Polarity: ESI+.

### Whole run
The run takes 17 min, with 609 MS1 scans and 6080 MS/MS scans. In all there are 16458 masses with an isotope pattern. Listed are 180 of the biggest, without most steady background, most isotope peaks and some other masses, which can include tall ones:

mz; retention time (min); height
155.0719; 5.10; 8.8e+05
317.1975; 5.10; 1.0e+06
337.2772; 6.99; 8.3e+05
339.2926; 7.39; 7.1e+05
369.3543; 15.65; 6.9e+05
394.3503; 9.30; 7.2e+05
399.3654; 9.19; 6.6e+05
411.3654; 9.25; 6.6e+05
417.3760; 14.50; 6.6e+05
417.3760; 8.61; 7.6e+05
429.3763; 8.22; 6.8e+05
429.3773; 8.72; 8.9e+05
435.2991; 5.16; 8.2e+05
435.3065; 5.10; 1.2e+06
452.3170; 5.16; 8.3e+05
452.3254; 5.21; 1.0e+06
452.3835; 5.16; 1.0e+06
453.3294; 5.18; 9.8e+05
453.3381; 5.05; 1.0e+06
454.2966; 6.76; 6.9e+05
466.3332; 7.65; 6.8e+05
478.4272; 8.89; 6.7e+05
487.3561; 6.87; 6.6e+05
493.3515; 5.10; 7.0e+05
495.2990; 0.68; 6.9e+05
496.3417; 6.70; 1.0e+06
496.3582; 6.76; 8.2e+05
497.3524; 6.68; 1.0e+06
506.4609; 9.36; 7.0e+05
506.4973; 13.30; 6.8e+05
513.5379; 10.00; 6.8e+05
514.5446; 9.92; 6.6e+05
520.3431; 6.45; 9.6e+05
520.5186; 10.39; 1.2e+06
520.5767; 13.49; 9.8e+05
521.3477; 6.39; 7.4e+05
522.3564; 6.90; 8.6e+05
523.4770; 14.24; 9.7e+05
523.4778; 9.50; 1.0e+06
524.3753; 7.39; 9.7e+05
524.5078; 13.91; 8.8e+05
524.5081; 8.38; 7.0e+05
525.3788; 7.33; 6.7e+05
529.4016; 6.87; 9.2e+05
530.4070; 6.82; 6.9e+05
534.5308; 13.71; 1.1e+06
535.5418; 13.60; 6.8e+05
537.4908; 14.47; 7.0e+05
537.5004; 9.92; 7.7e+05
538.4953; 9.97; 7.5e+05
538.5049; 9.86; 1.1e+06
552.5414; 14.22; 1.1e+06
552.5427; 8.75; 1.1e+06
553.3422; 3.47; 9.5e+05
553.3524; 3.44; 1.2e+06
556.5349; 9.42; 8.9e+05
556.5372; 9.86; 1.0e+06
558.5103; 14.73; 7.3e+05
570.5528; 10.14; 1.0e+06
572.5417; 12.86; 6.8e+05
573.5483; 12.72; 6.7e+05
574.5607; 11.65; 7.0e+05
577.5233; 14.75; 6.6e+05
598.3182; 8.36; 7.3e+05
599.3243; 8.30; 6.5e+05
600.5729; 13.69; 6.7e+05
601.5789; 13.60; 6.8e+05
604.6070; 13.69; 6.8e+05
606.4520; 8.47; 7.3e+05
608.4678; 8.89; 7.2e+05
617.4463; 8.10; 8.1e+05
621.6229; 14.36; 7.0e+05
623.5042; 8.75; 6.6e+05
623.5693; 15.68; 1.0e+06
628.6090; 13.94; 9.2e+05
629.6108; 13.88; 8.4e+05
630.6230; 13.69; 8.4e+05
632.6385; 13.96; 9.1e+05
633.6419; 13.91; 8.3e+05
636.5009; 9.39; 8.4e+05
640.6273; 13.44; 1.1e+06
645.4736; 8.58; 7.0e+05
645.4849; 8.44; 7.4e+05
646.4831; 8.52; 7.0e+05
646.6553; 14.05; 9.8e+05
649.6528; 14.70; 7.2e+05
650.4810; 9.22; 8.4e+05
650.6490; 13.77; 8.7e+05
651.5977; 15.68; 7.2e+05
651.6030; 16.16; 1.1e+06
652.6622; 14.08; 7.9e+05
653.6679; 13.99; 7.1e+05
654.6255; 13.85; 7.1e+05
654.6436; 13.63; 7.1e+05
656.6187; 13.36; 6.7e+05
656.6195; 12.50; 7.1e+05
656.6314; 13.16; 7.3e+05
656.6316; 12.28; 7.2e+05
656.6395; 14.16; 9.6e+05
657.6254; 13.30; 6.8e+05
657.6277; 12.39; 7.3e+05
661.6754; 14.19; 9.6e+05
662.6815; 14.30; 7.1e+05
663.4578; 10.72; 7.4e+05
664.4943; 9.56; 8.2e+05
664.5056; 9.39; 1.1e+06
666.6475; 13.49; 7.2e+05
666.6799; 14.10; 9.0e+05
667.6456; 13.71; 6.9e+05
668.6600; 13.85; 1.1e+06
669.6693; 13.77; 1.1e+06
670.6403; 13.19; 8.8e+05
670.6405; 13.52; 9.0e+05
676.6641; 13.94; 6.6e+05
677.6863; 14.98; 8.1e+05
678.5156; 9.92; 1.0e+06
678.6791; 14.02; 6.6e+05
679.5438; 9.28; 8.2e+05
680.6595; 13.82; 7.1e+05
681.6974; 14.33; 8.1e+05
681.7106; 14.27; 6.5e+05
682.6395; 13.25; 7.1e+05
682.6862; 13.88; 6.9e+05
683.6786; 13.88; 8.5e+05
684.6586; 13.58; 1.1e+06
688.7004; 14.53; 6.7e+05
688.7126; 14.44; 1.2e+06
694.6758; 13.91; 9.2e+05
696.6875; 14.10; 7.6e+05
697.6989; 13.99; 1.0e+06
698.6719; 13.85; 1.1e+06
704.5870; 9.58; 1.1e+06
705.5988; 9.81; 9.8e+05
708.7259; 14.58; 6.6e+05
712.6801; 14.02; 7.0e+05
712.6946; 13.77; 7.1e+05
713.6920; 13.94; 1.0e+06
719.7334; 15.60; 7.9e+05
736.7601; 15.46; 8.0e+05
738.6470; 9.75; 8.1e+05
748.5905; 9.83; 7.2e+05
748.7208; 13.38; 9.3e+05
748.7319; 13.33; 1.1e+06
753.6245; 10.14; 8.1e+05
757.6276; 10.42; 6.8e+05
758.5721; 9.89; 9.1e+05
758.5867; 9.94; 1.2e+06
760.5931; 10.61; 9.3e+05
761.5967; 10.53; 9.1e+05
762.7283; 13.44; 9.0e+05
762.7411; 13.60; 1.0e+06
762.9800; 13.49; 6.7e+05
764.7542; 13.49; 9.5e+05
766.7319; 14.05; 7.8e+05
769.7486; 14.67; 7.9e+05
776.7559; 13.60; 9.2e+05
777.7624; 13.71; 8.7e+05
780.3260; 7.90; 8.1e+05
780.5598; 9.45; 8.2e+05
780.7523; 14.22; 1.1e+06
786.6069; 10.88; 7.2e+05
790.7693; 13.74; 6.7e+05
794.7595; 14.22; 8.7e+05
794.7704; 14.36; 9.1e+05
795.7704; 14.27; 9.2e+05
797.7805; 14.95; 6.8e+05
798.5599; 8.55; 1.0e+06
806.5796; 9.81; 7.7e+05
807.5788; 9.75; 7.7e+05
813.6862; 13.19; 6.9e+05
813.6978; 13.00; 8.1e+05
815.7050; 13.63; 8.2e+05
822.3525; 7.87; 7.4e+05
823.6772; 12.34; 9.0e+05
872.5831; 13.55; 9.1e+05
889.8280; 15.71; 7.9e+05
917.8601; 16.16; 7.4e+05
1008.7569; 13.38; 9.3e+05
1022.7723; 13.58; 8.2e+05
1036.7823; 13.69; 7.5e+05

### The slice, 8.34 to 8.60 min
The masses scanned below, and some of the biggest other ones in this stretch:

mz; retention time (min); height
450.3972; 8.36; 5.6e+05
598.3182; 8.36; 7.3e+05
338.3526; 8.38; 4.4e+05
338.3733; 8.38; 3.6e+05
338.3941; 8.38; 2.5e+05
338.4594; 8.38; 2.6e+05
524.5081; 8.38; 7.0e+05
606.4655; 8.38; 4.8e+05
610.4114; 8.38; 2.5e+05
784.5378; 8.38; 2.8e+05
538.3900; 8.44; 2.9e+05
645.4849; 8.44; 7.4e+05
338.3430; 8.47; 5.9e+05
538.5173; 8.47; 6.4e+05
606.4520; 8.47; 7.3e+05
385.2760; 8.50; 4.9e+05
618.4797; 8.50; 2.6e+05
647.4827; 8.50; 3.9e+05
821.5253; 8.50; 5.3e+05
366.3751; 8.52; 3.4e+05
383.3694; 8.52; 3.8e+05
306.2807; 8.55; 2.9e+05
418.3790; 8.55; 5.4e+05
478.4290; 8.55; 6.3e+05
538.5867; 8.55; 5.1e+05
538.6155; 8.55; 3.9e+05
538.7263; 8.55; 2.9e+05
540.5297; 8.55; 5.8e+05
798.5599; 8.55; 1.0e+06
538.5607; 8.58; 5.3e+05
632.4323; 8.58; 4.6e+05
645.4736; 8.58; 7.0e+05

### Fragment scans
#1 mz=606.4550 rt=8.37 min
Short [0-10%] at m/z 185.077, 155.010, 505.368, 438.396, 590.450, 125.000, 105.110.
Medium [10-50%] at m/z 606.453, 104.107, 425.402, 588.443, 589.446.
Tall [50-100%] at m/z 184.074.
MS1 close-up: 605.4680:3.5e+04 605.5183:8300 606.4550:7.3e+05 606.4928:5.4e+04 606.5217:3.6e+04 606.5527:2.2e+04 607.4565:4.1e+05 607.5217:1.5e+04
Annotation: Assigned product ions: 588.443 C32H63NO6P+, 505.368 C27H54O6P+, 425.402 C27H53O3+, 184.074 C5H15NO4P+, 155.010 C3H8O5P+, 104.107 C5H14NO+. LPC 24:1, C32H64NO7P, [M+H]+; lysophosphatidylcholine by its class-specific fragments.

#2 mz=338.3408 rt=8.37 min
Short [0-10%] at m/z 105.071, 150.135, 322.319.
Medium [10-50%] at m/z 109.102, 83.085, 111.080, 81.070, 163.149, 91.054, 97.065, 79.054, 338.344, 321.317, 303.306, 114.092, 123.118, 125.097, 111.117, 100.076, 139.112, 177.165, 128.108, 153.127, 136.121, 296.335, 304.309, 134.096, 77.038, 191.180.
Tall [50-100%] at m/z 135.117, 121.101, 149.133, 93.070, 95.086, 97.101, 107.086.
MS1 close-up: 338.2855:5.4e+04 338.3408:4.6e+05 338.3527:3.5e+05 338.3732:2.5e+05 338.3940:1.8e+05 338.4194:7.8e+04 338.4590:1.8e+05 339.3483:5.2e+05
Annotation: Fragment formulas: 135.117 C10H15+, 121.101 C9H13+. Tentatively the lipid FA 22:1 amide (C22H43NO, [M+H]+). (p = 0.53) The spectrum may be mixed.

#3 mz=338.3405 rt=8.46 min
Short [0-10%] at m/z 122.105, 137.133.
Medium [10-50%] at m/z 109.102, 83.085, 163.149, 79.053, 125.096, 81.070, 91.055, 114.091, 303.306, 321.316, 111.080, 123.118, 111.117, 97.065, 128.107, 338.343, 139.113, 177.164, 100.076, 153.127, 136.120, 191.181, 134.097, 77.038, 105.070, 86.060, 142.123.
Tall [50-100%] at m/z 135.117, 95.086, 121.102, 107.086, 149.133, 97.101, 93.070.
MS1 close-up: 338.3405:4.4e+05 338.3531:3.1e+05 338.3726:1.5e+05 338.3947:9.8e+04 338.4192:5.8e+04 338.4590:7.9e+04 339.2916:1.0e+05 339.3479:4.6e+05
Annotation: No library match. No confident formula. Fragments with one fitting formula: 135.117 C10H15+, 121.102 C9H13+, 107.086 C8H11+, 97.101 C7H13+, 95.086 C7H11+. The spectrum may be mixed.

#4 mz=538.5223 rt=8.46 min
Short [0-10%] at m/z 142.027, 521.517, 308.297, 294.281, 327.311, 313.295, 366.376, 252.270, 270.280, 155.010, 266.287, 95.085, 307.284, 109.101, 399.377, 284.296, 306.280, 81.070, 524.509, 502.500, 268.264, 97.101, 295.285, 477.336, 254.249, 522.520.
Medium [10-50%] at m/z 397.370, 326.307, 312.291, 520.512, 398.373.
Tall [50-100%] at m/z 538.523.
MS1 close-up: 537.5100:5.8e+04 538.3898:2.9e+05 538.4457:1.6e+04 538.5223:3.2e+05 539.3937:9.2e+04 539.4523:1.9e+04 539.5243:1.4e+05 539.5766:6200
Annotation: Fragments: 397.370 C25H49O3+, 326.307 C20H40NO2+, 312.291 C19H38NO2+. Probably Cer 34:0;O3, C34H69NO4, as [M+H-H2O]+. (p = 0.81) The spectrum may be mixed.

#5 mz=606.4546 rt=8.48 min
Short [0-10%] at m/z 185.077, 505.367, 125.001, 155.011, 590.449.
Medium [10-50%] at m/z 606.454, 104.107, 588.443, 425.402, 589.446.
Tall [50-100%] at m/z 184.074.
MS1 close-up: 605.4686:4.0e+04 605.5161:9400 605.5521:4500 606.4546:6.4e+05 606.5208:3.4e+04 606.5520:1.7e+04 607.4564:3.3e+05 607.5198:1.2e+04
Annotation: Assigned ions: 588.443 C32H63NO6P+, 425.402 C27H53O3+, 184.074 C5H15NO4P+, 104.107 C5H14NO+. [M+H]+ of LPC 24:1, C32H64NO7P (rule-based lipid annotation).

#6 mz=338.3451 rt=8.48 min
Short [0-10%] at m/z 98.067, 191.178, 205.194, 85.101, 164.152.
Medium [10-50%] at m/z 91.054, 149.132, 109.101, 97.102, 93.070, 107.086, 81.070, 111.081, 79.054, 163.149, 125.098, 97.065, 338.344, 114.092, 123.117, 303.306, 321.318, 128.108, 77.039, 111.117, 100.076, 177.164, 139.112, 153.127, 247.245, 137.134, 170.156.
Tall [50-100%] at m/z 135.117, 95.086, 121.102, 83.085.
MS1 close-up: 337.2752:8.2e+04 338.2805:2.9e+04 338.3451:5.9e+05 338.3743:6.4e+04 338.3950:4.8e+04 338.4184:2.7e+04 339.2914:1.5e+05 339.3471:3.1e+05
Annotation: Peaks explained: 135.117 C10H15+, 121.102 C9H13+, 95.086 C7H11+, 83.085 C6H11+. C22H44NO+; most likely C22H43NO as [M+H]+. No structure assigned. (p = 0.95)

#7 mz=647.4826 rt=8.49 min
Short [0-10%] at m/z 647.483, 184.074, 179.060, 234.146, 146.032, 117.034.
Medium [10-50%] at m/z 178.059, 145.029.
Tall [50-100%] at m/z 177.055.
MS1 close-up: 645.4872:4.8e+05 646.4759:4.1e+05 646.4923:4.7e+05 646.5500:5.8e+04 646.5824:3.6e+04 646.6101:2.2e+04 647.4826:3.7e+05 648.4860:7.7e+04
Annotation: Best ion formula, uncertain: C39H65O7+. What was isolated is the M+2 isotope of that ion. (p = 0.77)

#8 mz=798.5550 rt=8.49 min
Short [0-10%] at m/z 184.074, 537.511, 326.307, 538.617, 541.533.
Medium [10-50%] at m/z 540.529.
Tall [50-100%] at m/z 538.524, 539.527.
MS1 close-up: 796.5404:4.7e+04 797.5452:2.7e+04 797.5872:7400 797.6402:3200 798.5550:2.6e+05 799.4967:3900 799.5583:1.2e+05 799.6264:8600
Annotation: C40H81NO12P+; most likely C40H80NO12P as [M+H]+. No structure assigned. (p = 0.98)

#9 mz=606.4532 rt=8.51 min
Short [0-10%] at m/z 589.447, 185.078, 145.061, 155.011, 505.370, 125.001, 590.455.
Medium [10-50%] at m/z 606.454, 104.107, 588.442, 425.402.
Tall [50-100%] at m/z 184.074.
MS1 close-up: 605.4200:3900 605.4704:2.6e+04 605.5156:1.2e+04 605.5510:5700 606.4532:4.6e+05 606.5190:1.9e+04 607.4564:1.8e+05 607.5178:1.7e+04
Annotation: Assigned ions: 588.442 C32H63NO6P+, 425.402 C27H53O3+, 184.074 C5H15NO4P+, 104.107 C5H14NO+. LPC 24:1, C32H64NO7P, [M+H]+; lysophosphatidylcholine by its class-specific fragments.

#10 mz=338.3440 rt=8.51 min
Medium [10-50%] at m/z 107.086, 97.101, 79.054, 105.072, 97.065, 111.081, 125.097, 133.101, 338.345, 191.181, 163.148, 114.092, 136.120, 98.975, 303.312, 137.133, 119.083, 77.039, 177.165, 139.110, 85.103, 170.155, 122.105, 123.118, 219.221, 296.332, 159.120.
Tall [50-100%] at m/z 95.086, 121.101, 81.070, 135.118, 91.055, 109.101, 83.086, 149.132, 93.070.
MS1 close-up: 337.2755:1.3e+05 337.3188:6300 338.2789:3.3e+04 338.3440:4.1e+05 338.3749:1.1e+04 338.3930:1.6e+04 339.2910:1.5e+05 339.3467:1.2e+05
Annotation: C22H44NO+; most likely C22H43NO as [M+H]+. No structure assigned. (p = 0.89) Class: Fatty Acyls.

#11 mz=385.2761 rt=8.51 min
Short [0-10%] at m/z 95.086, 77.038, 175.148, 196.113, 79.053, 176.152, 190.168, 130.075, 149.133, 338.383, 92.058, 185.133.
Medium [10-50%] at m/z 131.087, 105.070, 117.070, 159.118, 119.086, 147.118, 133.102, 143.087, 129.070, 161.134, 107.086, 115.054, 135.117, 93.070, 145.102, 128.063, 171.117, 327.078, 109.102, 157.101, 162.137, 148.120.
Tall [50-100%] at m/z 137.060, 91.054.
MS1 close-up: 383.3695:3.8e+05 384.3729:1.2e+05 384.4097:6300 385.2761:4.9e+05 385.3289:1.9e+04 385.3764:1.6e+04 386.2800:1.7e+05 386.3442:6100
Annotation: Assigned ions: 137.060 C8H9O2+, 131.087 C10H11+, 105.070 C8H9+, 91.054 C7H7+. Ion formula C25H37O3+; adduct and structure open. (p = 0.98)

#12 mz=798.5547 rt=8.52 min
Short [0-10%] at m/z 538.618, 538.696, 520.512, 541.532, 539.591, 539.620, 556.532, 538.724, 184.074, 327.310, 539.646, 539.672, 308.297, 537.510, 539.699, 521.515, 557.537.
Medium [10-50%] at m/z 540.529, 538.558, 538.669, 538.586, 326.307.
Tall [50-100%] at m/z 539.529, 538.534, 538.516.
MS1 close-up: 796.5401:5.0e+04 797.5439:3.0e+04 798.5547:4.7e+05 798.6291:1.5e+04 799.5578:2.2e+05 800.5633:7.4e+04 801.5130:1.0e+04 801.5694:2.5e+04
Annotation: C40H81NO12P+; most likely C40H80NO12P as [M+H]+. No structure assigned. (p = 0.92) Class: Sphingolipids. This scan alone may not settle the call.

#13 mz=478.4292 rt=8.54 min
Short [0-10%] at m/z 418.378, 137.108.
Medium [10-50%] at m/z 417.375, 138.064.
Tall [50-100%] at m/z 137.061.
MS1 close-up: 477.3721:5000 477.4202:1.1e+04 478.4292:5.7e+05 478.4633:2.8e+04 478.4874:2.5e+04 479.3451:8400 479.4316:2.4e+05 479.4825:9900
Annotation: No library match. Candidate ion formulas, none certain: C30H56NO3+, score 0.80. The first would be C30H55NO3 as [M+H]+. Under C30H56NO3+: fragments: 417.375 C28H49O2+, 137.061 C8H9O2+.

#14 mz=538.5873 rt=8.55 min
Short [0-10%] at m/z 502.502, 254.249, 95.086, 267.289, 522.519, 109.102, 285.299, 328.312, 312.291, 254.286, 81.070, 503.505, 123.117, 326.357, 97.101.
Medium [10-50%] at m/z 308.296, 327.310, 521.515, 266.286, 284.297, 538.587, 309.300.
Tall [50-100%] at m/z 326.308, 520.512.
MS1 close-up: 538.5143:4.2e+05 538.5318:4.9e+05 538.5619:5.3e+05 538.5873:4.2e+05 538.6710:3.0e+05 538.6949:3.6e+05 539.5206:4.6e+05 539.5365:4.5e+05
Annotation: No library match. No confident formula. Fragments with one fitting formula: 109.102 C8H13+, 95.086 C7H11+. The spectrum may be mixed.

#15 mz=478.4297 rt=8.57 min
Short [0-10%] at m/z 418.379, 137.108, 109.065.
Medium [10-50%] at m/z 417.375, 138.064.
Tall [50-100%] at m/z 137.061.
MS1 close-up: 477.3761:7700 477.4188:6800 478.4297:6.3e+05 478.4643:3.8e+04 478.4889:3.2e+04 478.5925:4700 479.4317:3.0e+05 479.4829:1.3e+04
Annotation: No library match. Candidate ion formulas, none certain: C30H56NO3+, score 0.68. The first would be C30H55NO3 as [M+H]+. Under C30H56NO3+: fragment formulas: 417.375 C28H49O2+, 137.061 C8H9O2+.

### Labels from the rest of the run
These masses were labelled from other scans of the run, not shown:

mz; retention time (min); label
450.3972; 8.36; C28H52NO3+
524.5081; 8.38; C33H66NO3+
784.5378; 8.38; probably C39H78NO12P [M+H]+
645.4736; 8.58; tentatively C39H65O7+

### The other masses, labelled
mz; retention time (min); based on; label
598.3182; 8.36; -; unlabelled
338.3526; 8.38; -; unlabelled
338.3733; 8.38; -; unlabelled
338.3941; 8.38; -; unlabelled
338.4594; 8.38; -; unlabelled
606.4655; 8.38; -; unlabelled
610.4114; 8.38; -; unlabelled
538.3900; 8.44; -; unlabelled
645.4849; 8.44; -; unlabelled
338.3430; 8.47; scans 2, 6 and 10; tentatively FA 22:1 amide, C22H43NO [M+H]+ (the spectrum may be mixed), usually a lab contaminant
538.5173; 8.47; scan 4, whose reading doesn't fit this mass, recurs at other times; unlabelled (perhaps background, or a peak's tail)
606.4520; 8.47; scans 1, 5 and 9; LPC 24:1, C32H64NO7P [M+H]+
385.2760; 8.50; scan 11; C25H37O3+
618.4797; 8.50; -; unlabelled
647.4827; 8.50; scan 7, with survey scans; probably an isotope peak of 645.4849
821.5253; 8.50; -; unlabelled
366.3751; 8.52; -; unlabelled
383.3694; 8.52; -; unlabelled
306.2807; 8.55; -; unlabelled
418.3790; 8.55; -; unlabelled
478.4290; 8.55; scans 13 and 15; unlabelled
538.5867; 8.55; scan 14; unlabelled
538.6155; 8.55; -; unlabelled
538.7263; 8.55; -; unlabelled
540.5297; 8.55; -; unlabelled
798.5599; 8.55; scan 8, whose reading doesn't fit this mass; unlabelled
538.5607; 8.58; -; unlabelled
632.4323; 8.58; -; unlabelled